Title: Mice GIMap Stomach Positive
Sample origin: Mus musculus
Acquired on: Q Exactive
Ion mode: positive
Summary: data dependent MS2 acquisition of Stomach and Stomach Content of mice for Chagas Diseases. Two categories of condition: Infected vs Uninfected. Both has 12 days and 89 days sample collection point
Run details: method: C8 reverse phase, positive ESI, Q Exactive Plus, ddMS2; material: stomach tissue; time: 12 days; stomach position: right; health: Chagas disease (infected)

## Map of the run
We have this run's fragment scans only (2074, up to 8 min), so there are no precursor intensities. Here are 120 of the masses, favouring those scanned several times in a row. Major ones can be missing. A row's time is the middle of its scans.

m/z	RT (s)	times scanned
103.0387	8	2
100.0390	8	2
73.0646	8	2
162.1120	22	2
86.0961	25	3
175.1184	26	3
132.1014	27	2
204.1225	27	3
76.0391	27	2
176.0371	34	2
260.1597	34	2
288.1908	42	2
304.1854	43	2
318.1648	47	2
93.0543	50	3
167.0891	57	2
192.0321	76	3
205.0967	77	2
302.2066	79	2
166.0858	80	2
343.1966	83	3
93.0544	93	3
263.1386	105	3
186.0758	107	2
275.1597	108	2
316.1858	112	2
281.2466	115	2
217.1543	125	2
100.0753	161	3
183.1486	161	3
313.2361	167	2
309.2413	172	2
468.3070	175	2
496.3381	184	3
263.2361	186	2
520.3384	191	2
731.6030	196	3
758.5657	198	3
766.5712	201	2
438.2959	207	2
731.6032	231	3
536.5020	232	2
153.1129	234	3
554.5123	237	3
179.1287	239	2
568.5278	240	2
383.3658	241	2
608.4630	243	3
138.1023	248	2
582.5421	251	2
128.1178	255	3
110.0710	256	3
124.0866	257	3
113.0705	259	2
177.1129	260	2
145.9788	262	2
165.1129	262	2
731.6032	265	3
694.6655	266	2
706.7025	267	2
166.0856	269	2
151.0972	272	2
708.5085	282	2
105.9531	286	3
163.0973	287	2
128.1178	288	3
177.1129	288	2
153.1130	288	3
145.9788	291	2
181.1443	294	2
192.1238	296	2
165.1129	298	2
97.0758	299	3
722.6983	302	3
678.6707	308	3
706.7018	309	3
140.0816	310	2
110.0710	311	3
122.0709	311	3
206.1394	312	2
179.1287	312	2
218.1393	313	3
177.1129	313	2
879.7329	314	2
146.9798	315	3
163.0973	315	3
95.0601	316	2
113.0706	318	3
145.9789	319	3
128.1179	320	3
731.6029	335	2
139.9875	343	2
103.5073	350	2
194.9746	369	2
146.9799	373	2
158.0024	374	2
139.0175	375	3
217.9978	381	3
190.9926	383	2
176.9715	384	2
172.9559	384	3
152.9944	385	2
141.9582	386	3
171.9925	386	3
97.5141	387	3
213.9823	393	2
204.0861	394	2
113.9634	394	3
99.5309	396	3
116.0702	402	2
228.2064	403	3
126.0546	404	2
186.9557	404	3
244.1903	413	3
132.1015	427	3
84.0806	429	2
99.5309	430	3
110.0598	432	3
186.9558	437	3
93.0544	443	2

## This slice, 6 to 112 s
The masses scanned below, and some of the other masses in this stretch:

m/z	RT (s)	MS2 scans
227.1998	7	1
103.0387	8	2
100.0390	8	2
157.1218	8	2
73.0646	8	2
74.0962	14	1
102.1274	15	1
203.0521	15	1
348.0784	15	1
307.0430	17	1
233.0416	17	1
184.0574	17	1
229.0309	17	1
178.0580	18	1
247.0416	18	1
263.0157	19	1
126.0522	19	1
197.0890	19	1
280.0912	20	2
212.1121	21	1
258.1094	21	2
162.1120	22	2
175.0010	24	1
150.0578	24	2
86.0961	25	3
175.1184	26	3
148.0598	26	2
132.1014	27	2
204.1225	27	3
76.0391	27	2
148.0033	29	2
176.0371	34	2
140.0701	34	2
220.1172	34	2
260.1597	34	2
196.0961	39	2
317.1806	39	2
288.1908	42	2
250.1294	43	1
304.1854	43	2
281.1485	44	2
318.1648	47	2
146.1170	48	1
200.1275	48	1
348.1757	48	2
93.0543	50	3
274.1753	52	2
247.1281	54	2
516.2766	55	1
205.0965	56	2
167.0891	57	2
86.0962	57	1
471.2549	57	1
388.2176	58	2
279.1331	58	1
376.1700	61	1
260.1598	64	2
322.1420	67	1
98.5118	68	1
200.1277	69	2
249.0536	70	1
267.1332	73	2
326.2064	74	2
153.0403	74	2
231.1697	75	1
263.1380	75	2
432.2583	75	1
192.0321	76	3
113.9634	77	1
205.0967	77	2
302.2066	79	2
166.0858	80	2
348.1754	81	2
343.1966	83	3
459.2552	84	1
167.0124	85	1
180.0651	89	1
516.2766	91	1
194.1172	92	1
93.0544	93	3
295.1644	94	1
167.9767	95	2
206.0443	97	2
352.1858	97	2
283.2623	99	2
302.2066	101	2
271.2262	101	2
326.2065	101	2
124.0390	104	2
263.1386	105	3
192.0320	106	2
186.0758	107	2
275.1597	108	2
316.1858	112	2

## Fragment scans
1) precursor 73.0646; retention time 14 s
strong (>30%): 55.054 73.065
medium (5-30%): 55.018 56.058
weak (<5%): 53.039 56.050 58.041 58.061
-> Likely formula C4H8O ([M+H]+, ion C4H9O+).
Assigned peaks: m/z 73.065 precursor; m/z 55.054 C4H7+ (H2O lost)
Chance of each structure for C4H8O [M+H]+: Tetrahydrofuran, C1CCOC1 0.34; Butanone, CCC(C)=O 0.08; 2-methylpropanal, CC(C)C=O 0.06; Cyclobutanol, OC1CCC1 0.03; not listed 0.49

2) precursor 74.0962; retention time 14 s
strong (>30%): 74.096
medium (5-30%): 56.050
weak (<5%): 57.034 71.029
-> Ion formula C4H12N+; adduct and structure open. A better scan would help confirm this.

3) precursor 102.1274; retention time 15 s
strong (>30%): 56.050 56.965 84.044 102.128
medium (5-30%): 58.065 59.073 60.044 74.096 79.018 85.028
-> Likely formula C6H15N ([M+H]+, ion C6H16N+).

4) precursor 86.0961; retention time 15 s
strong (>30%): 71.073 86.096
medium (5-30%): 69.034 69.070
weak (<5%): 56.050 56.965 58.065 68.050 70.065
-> Ion formula C5H12N+; adduct and structure open. A better scan would help confirm this.
Assigned peaks: m/z 86.096 precursor; m/z 69.070 C5H9+ (NH3 lost); m/z 56.050 C3H6N+ (C2H6 lost)

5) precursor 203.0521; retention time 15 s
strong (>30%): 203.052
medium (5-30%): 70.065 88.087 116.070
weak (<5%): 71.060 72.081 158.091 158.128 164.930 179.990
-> Small ions: 71.060 C3H7N2+.

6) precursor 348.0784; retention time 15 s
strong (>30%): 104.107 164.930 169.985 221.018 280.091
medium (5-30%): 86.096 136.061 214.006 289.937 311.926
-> Small ions: 136.061 C5H6N5+, 104.107 C5H14NO+, 86.096 C5H12N+. Possible markers: 104.107 (choline), 86.096 (leucine or isoleucine immonium).

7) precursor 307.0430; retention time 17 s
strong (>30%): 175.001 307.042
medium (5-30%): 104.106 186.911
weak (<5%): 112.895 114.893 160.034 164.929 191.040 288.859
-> Likely Inosine, O=c1nc[nH]c2c1ncn2C1OC(CO)C(O)C1O (C10H12N4O5, [M+K]+). This ion alone may not settle the call.
Assigned peaks: m/z 307.042 precursor; m/z 191.040 C4H7N4O5+; m/z 175.001 C5H4KN4O+; m/z 160.034 C4H6N3O4+

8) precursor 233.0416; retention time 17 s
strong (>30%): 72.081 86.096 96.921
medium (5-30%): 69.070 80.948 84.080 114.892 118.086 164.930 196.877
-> Small ions: 84.080 C5H10N+, 72.081 C4H10N+.

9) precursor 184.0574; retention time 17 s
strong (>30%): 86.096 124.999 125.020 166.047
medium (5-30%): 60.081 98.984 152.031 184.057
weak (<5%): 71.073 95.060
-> Best ion formula, uncertain: C6H11NNaO4+.
Assigned peaks: m/z 184.057 precursor; m/z 166.047 C6H9NNaO3+ (H2O lost); m/z 152.031 C5H7NNaO3+ (CH4O lost); m/z 125.020 C4H6NaO3+ (C2H5NO lost); m/z 60.081 C3H10N+
Chance of each structure for C6H11NO4 [M+Na]+: Glutamic acid gamma methyl ester, COC(=O)CCC(N)C(=O)O 0.34; not listed 0.66

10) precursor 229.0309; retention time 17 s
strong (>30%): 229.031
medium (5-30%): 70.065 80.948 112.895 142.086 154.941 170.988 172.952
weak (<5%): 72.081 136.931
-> Unassigned.

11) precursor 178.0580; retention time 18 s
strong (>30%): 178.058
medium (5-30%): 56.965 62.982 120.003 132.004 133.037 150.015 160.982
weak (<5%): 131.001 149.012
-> Ion formula C6H9N3NaO2+; adduct and structure open.

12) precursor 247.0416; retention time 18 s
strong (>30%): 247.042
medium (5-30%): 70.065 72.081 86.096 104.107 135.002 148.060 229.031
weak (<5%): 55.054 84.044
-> Mass differences fit H2O to 229.031. Small ions: 84.044 C4H6NO+. Tentative formulas, best first: C5H15N2O5S2+ 0.20.

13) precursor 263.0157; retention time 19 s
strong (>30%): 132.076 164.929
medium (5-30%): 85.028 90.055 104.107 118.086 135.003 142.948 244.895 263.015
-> Small ions: 85.028 C4H5O2+.

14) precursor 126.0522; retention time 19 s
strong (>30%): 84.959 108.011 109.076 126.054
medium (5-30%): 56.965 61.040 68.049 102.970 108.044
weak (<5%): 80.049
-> Best ion formula, uncertain: C6H8NO2+. Much of the strong signal is not assigned to this ion.

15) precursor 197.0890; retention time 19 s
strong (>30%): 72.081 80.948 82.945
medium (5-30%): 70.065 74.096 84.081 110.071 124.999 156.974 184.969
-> Small ions: 84.081 C5H10N+, 74.096 C4H12N+, 72.081 C4H10N+, 70.065 C4H8N+. Possible markers: 70.065 (proline immonium).

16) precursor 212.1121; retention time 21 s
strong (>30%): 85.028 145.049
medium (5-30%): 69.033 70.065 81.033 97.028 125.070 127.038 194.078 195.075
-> [M+NH4]+ of C7H14O6; probably Methyl beta-galactoside, COC1OC(CO)C(O)C(O)C1O or a near isomer. Class: Organooxygen compounds.
Assigned peaks: m/z 145.049 C6H9O4+; m/z 127.038 C6H7O3+; m/z 97.028 C5H5O2+; m/z 85.028 C4H5O2+; m/z 81.033 C5H5O+; m/z 69.033 C4H5O+

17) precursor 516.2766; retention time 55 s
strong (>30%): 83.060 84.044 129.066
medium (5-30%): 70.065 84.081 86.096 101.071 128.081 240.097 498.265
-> Likely formula C21H37N7O8 ([M+H]+, ion C21H38N7O8+). Class: Polypeptides.
Assigned peaks: m/z 498.265 C21H36N7O7+ (H2O lost); m/z 240.097 C10H14N3O4+; m/z 129.066 C5H9N2O2+; m/z 128.081 C5H10N3O+; m/z 101.071 C4H9N2O+; m/z 86.096 C5H12N+; m/z 84.081 C5H10N+; m/z 84.044 C4H6NO+; m/z 83.060 C4H7N2+; m/z 70.065 C4H8N+
Chance of each structure for C21H37N7O8 [M+H]+: CC(C)CC(NC(=O)C(CCC(N)=O)NC(=O)C(CCC(N)=O)NC(=O)C(N)CCC(N)=O)C(=O)O (in silico) 0.07; CCC(C)C(NC(=O)C(CCC(N)=O)NC(=O)C(CCC(N)=O)NC(=O)C(N)CCC(N)=O)C(=O)O (in silico) 0.05; not listed 0.88

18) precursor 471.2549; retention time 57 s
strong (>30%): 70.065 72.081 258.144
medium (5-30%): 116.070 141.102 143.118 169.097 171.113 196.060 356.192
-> Likely formula C20H34N6O7 ([M+H]+, ion C20H35N6O7+). Class: Polypeptides.
Assigned peaks: m/z 356.192 C15H26N5O5+; m/z 258.144 C11H20N3O4+; m/z 171.113 C8H15N2O2+; m/z 169.097 C8H13N2O2+; m/z 143.118 C7H15N2O+; m/z 141.102 C7H13N2O+; m/z 116.070 C5H10NO2+; m/z 72.081 C4H10N+; m/z 70.065 C4H8N+

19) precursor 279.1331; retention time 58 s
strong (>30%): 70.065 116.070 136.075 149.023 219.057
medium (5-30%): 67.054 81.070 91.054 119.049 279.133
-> C14H18N2O4, [M+H]+: tyrosyl-proline or an isomer (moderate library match). NC(Cc1ccc(O)cc1)C(=O)N1CCCC1C(=O)O. Belongs to Carboxylic acids and derivatives.
Assigned peaks: m/z 279.133 precursor; m/z 149.023 C8H5O3+; m/z 136.075 C8H10NO+; m/z 119.049 C8H7O+; m/z 116.070 C5H10NO2+; m/z 91.054 C7H7+; m/z 70.065 C4H8N+

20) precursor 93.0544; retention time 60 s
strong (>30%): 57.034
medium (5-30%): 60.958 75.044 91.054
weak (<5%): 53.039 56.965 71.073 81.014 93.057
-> Likely formula C3H8O3 ([M+H]+, ion C3H9O3+). Class: Organooxygen compounds.
Assigned peaks: m/z 75.044 C3H7O2+ (H2O lost); m/z 57.034 C3H5O+ (2 H2O lost)
Chance of each structure for C3H8O3 [M+H]+: Glycerol, OCC(O)CO 0.62; not listed 0.38

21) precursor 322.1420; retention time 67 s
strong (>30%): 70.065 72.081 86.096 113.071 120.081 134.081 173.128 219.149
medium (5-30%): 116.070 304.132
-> Likely formula C12H23N3O5S ([M+H]+, ion C12H24N3O5S+). Class: Carboxylic acids and derivatives.
Assigned peaks: m/z 304.132 C12H22N3O4S+ (H2O lost); m/z 173.128 C8H17N2O2+; m/z 134.081 C5H12NO3+; m/z 120.081 C8H10N+; m/z 116.070 C5H10NO2+; m/z 113.071 C5H9N2O+; m/z 86.096 C5H12N+; m/z 72.081 C4H10N+; m/z 70.065 C4H8N+
Chance of each structure for C12H23N3O5S [M+H]+: COC(=O)C(NC(=O)C(CCSC)NC(=O)CN)C(C)O (in silico) 0.19; not listed 0.81

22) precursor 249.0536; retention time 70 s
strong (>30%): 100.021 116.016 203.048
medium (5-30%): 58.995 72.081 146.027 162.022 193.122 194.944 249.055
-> Likely formula C8H12N2O5S ([M+H]+, ion C8H13N2O5S+). Class: Carboxylic acids and derivatives.
Assigned peaks: m/z 249.055 precursor; m/z 203.048 C7H11N2O3S+ (CH2O2 lost); m/z 162.022 C5H8NO3S+ (C3H5NO2 lost); m/z 146.027 C5H8NO2S+; m/z 116.016 C4H6NOS+; m/z 100.021 C4H6NS+; m/z 72.081 C4H10N+; m/z 58.995 C2H3S+
Chance of each structure for C8H12N2O5S [M+H]+: CC1(C(=O)O)NC(C(=O)NCC(=O)O)CS1 (in silico) 0.08; O=C(O)CNC(=O)C1CSCC(C(=O)O)N1 (in silico) 0.06; not listed 0.86

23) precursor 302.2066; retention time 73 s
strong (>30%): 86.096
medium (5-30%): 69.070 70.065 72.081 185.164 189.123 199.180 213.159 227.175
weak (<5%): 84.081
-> Likely formula C14H27N3O4 ([M+H]+, ion C14H28N3O4+).
Assigned peaks: m/z 227.175 C12H23N2O2+ (C2H5NO2 lost); m/z 213.159 C11H21N2O2+ (C3H7NO2 lost); m/z 199.180 C11H23N2O+; m/z 189.123 C8H17N2O3+; m/z 185.164 C10H21N2O+; m/z 86.096 C5H12N+; m/z 72.081 C4H10N+; m/z 70.065 C4H8N+; m/z 69.070 C5H9+

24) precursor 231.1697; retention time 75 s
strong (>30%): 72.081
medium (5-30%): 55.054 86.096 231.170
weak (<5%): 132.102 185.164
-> Likely formula C11H22N2O3 ([M+H]+, ion C11H23N2O3+). Class: Carboxylic acids and derivatives.
Assigned peaks: m/z 231.170 precursor; m/z 132.102 C6H14NO2+ (C5H9NO lost); m/z 86.096 C5H12N+; m/z 72.081 C4H10N+; m/z 55.054 C4H7+
Chance of each structure for C11H22N2O3 [M+H]+: Valylleucine, CC(C)CC(NC(=O)C(N)C(C)C)C(=O)O 0.08; ValylIsoleucine, CCC(C)C(NC(=O)C(N)C(C)C)C(=O)O 0.05; not listed 0.87

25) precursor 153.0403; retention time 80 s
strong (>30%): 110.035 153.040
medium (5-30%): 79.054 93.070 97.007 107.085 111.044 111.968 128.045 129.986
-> Likely formula C5H4N4O2 ([M+H]+, ion C5H5N4O2+).
Assigned peaks: m/z 153.040 precursor; m/z 110.035 C4H4N3O+ (HNCO lost)
Chance of each structure for C5H4N4O2 [M+H]+: Oxypurinol, O=c1nc2[nH][nH]cc-2c(=O)[nH]1 0.11; 3-hydroxy-7H-purin-6-one, O=c1ncn(O)c2nc[nH]c12 0.06; not listed 0.83

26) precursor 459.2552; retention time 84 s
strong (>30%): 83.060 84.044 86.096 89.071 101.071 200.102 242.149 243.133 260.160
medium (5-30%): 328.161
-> Likely formula C19H34N6O7 ([M+H]+, ion C19H35N6O7+). Class: Polypeptides.
Assigned peaks: m/z 328.161 C13H22N5O5+; m/z 260.160 C11H22N3O4+; m/z 243.133 C11H19N2O4+; m/z 242.149 C11H20N3O3+; m/z 200.102 C8H14N3O3+; m/z 101.071 C4H9N2O+; m/z 89.071 C3H9N2O+; m/z 86.096 C5H12N+; m/z 84.044 C4H6NO+; m/z 83.060 C4H7N2+
Chance of each structure for C19H34N6O7 [M+H]+: CC(C)CC(NC(=O)C(CCC(N)=O)NC(=O)C(CCC(N)=O)NC(=O)C(C)N)C(=O)O (in silico) 0.15; CCC(C)C(NC(=O)C(CCC(N)=O)NC(=O)C(CCC(N)=O)NC(=O)C(C)N)C(=O)O (in silico) 0.05; not listed 0.80

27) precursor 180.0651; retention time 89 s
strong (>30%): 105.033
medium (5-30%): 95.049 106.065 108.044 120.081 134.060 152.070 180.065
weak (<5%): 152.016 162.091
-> Ion formula C9H10NO3+; adduct and structure open.
Assigned peaks: m/z 180.065 precursor; m/z 152.070 C8H10NO2+ (CO lost); m/z 134.060 C8H8NO+ (CH2O2 lost); m/z 108.044 C6H6NO+ (C3H4O2 lost); m/z 106.065 C7H8N+ (C2H2O3 lost); m/z 105.033 C7H5O+ (C2H5NO2 lost); m/z 95.049 C6H7O+ (C3H3NO2 lost)
Chance of each structure for C9H9NO3 [M+H]+: Hippuric acid, O=C(O)CNC(=O)c1ccccc1 0.12; CC1C(=O)OCc2ccc(C=O)n21 0.03; not listed 0.85

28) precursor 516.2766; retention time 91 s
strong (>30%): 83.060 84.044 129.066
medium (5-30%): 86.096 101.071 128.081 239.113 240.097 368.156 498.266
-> Likely formula C21H37N7O8 ([M+H]+, ion C21H38N7O8+). Class: Polypeptides.
Assigned peaks: m/z 498.266 C21H36N7O7+ (H2O lost); m/z 368.156 C15H22N5O6+; m/z 240.097 C10H14N3O4+; m/z 239.113 C10H15N4O3+; m/z 129.066 C5H9N2O2+; m/z 128.081 C5H10N3O+; m/z 101.071 C4H9N2O+; m/z 86.096 C5H12N+; m/z 84.044 C4H6NO+; m/z 83.060 C4H7N2+
Chance of each structure for C21H37N7O8 [M+H]+: CC(C)CC(NC(=O)C(CCC(N)=O)NC(=O)C(CCC(N)=O)NC(=O)C(N)CCC(N)=O)C(=O)O (in silico) 0.07; CCC(C)C(NC(=O)C(CCC(N)=O)NC(=O)C(CCC(N)=O)NC(=O)C(N)CCC(N)=O)C(=O)O (in silico) 0.05; not listed 0.88

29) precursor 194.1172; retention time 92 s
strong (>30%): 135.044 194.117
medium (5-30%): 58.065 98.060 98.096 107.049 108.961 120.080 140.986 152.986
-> Ion formula C11H16NO2+; adduct and structure open.
Assigned peaks: m/z 194.117 precursor; m/z 135.044 C8H7O2+ (C3H9N lost); m/z 120.080 C8H10N+ (C3H6O2 lost); m/z 107.049 C7H7O+ (C4H9NO lost); m/z 98.096 C6H12N+ (C5H4O2 lost); m/z 98.060 C5H8NO+ (C6H8O lost); m/z 58.065 C3H8N+

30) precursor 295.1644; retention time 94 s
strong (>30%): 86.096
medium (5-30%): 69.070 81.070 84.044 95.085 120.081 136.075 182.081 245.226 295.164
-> H-Leu-Tyr-OH, CC(C)CC(N)C(=O)NC(Cc1ccc(O)cc1)C(=O)O or a close isomer (C15H22N2O4, [M+H]+). Class: Carboxylic acids and derivatives.
Assigned peaks: m/z 295.164 precursor; m/z 182.081 C9H12NO3+; m/z 136.075 C8H10NO+; m/z 120.081 C8H10N+; m/z 95.085 C7H11+; m/z 86.096 C5H12N+; m/z 84.044 C4H6NO+; m/z 81.070 C6H9+; m/z 69.070 C5H9+
Chance of each structure for C15H22N2O4 [M+H]+: H-Leu-Tyr-OH, CC(C)CC(N)C(=O)NC(Cc1ccc(O)cc1)C(=O)O 0.43; Ile-Tyr, CCC(C)C(N)C(=O)NC(Cc1ccc(O)cc1)C(=O)O 0.07; not listed 0.50

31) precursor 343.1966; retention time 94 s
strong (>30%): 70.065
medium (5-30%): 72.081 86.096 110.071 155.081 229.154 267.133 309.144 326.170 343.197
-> Likely formula C15H26N4O5 ([M+H]+, ion C15H27N4O5+). Class: Carboxylic acids and derivatives.
Assigned peaks: m/z 343.197 precursor; m/z 326.170 C15H24N3O5+ (NH3 lost); m/z 267.133 C13H19N2O4+ (C2H8N2O lost); m/z 229.154 C11H21N2O3+; m/z 155.081 C7H11N2O2+; m/z 110.071 C5H8N3+; m/z 86.096 C5H12N+; m/z 72.081 C4H10N+; m/z 70.065 C4H8N+
Chance of each structure for C15H26N4O5 [M+H]+: Asn-Ile-Pro, CCC(C)C(NC(=O)C(N)CC(N)=O)C(=O)N1CCCC1C(=O)O 0.12; Asn-Leu-Pro, CC(C)CC(NC(=O)C(N)CC(N)=O)C(=O)N1CCCC1C(=O)O 0.05; not listed 0.83

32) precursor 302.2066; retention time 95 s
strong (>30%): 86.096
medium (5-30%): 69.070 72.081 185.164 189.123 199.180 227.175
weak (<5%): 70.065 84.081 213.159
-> Likely formula C14H27N3O4 ([M+H]+, ion C14H28N3O4+).
Assigned peaks: m/z 227.175 C12H23N2O2+ (C2H5NO2 lost); m/z 213.159 C11H21N2O2+ (C3H7NO2 lost); m/z 199.180 C11H23N2O+; m/z 189.123 C8H17N2O3+; m/z 185.164 C10H21N2O+; m/z 86.096 C5H12N+; m/z 72.081 C4H10N+; m/z 69.070 C5H9+

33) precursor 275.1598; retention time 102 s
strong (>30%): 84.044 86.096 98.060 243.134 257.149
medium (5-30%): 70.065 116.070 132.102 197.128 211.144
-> Likely formula C12H22N2O5 ([M+H]+, ion C12H23N2O5+). Class: Carboxylic acids and derivatives.
Assigned peaks: m/z 257.149 C12H21N2O4+ (H2O lost); m/z 243.134 C11H19N2O4+ (CH4O lost); m/z 211.144 C11H19N2O2+ (CH2O2 + H2O lost); m/z 197.128 C10H17N2O2+ (C2H6O3 lost); m/z 132.102 C6H14NO2+; m/z 116.070 C5H10NO2+; m/z 98.060 C5H8NO+; m/z 86.096 C5H12N+; m/z 84.044 C4H6NO+; m/z 70.065 C4H8N+

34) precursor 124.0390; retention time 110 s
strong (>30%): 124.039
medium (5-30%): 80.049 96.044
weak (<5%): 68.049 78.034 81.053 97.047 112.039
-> Ion formula C6H6NO2+; adduct and structure open. Class: Pyridines and derivatives.
Assigned peaks: m/z 124.039 precursor; m/z 96.044 C5H6NO+ (CO lost); m/z 80.049 C5H6N+ (CO2 lost); m/z 78.034 C5H4N+ (CH2O2 lost); m/z 68.049 C4H6N+ (C2O2 lost)

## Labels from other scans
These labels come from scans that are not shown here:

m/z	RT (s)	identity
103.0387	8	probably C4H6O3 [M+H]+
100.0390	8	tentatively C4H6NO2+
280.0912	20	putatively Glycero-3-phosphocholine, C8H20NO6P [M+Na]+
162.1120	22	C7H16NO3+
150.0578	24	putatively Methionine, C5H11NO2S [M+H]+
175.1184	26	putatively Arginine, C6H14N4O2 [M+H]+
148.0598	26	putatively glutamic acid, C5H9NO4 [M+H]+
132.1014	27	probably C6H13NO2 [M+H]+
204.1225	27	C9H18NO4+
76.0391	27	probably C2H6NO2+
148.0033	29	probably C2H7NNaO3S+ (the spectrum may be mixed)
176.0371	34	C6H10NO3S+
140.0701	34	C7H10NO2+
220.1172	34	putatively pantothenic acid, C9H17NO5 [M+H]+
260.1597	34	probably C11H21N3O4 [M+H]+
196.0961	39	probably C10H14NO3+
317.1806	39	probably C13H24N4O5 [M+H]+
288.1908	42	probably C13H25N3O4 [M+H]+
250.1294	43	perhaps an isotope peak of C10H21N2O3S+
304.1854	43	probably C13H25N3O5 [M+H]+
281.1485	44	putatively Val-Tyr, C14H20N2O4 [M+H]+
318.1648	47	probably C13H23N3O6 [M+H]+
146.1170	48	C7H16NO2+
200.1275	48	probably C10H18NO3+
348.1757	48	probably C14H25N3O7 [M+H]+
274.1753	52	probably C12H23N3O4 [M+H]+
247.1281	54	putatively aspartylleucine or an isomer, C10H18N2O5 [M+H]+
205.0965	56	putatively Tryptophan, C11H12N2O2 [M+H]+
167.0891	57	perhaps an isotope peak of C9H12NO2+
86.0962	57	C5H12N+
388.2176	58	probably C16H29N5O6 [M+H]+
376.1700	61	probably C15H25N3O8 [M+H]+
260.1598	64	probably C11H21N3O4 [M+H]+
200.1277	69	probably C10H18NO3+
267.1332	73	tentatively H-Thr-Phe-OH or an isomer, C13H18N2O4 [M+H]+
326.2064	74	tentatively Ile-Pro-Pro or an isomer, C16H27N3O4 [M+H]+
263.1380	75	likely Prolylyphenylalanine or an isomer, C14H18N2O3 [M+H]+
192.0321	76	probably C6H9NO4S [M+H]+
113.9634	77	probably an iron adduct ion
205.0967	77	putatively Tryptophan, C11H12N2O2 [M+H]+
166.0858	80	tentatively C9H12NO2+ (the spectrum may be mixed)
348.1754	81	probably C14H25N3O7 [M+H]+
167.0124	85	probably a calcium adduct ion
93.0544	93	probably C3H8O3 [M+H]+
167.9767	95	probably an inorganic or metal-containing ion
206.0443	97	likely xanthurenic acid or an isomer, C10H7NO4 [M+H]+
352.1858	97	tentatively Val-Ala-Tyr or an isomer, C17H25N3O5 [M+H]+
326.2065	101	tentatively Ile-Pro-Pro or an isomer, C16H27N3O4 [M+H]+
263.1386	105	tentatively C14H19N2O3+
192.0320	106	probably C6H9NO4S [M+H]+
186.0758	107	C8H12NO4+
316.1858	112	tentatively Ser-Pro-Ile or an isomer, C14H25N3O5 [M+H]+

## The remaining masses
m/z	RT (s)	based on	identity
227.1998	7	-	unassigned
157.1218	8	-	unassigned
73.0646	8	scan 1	probably C4H8O [M+H]+
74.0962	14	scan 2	probably C4H12N+
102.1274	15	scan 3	probably C6H15N [M+H]+
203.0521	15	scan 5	unassigned
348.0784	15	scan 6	unassigned
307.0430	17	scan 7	likely Inosine, C10H12N4O5 [M+K]+
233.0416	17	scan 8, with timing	probably [M+K]+ of the molecule that gives 212.1121 (likely Methyl beta-galactoside or an isomer)
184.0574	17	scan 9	tentatively C6H11NNaO4+
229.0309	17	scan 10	unassigned
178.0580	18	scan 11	probably C6H9N3NaO2+
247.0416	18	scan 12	unassigned
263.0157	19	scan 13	unassigned
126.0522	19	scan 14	tentatively C6H8NO2+ (the spectrum may be mixed)
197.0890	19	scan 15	unassigned
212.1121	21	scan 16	likely Methyl beta-galactoside or an isomer, C7H14O6 [M+NH4]+
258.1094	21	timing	probably [M+H]+ of the molecule that gives 280.0912 (putatively Glycero-3-phosphocholine)
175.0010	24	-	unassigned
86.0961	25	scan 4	probably C5H12N+
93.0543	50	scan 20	probably C3H8O3 [M+H]+
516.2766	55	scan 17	probably C21H37N7O8 [M+H]+
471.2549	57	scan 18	probably C20H34N6O7 [M+H]+
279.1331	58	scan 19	tentatively tyrosyl-proline or an isomer, C14H18N2O4 [M+H]+
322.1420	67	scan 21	probably C12H23N3O5S [M+H]+
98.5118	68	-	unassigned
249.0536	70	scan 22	probably C8H12N2O5S [M+H]+
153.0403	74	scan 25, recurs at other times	probably C5H4N4O2 [M+H]+ (perhaps background, or a peak's tail)
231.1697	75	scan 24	probably C11H22N2O3 [M+H]+
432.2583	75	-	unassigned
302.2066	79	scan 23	probably C14H27N3O4 [M+H]+
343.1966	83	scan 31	probably C15H26N4O5 [M+H]+
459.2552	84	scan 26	probably C19H34N6O7 [M+H]+
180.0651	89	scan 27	C9H10NO3+
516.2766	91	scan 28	probably C21H37N7O8 [M+H]+
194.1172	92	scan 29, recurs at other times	C11H16NO2+ (perhaps background, or a peak's tail)
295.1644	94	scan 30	H-Leu-Tyr-OH or an isomer, C15H22N2O4 [M+H]+
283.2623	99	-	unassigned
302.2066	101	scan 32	probably C14H27N3O4 [M+H]+
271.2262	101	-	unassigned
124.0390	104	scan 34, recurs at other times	C6H6NO2+ (perhaps background, or a peak's tail)
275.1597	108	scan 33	probably C12H22N2O5 [M+H]+

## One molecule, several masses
- At 20 s, 2 masses probably come from one molecule, putatively Glycero-3-phosphocholine (C8H20NO6P): 280.0912 [M+Na]+ and 258.1094 [M+H]+.
- At 21 s, 2 masses probably come from one molecule, likely Methyl beta-galactoside or an isomer (C7H14O6): 212.1121 [M+NH4]+ and 233.0416 [M+K]+.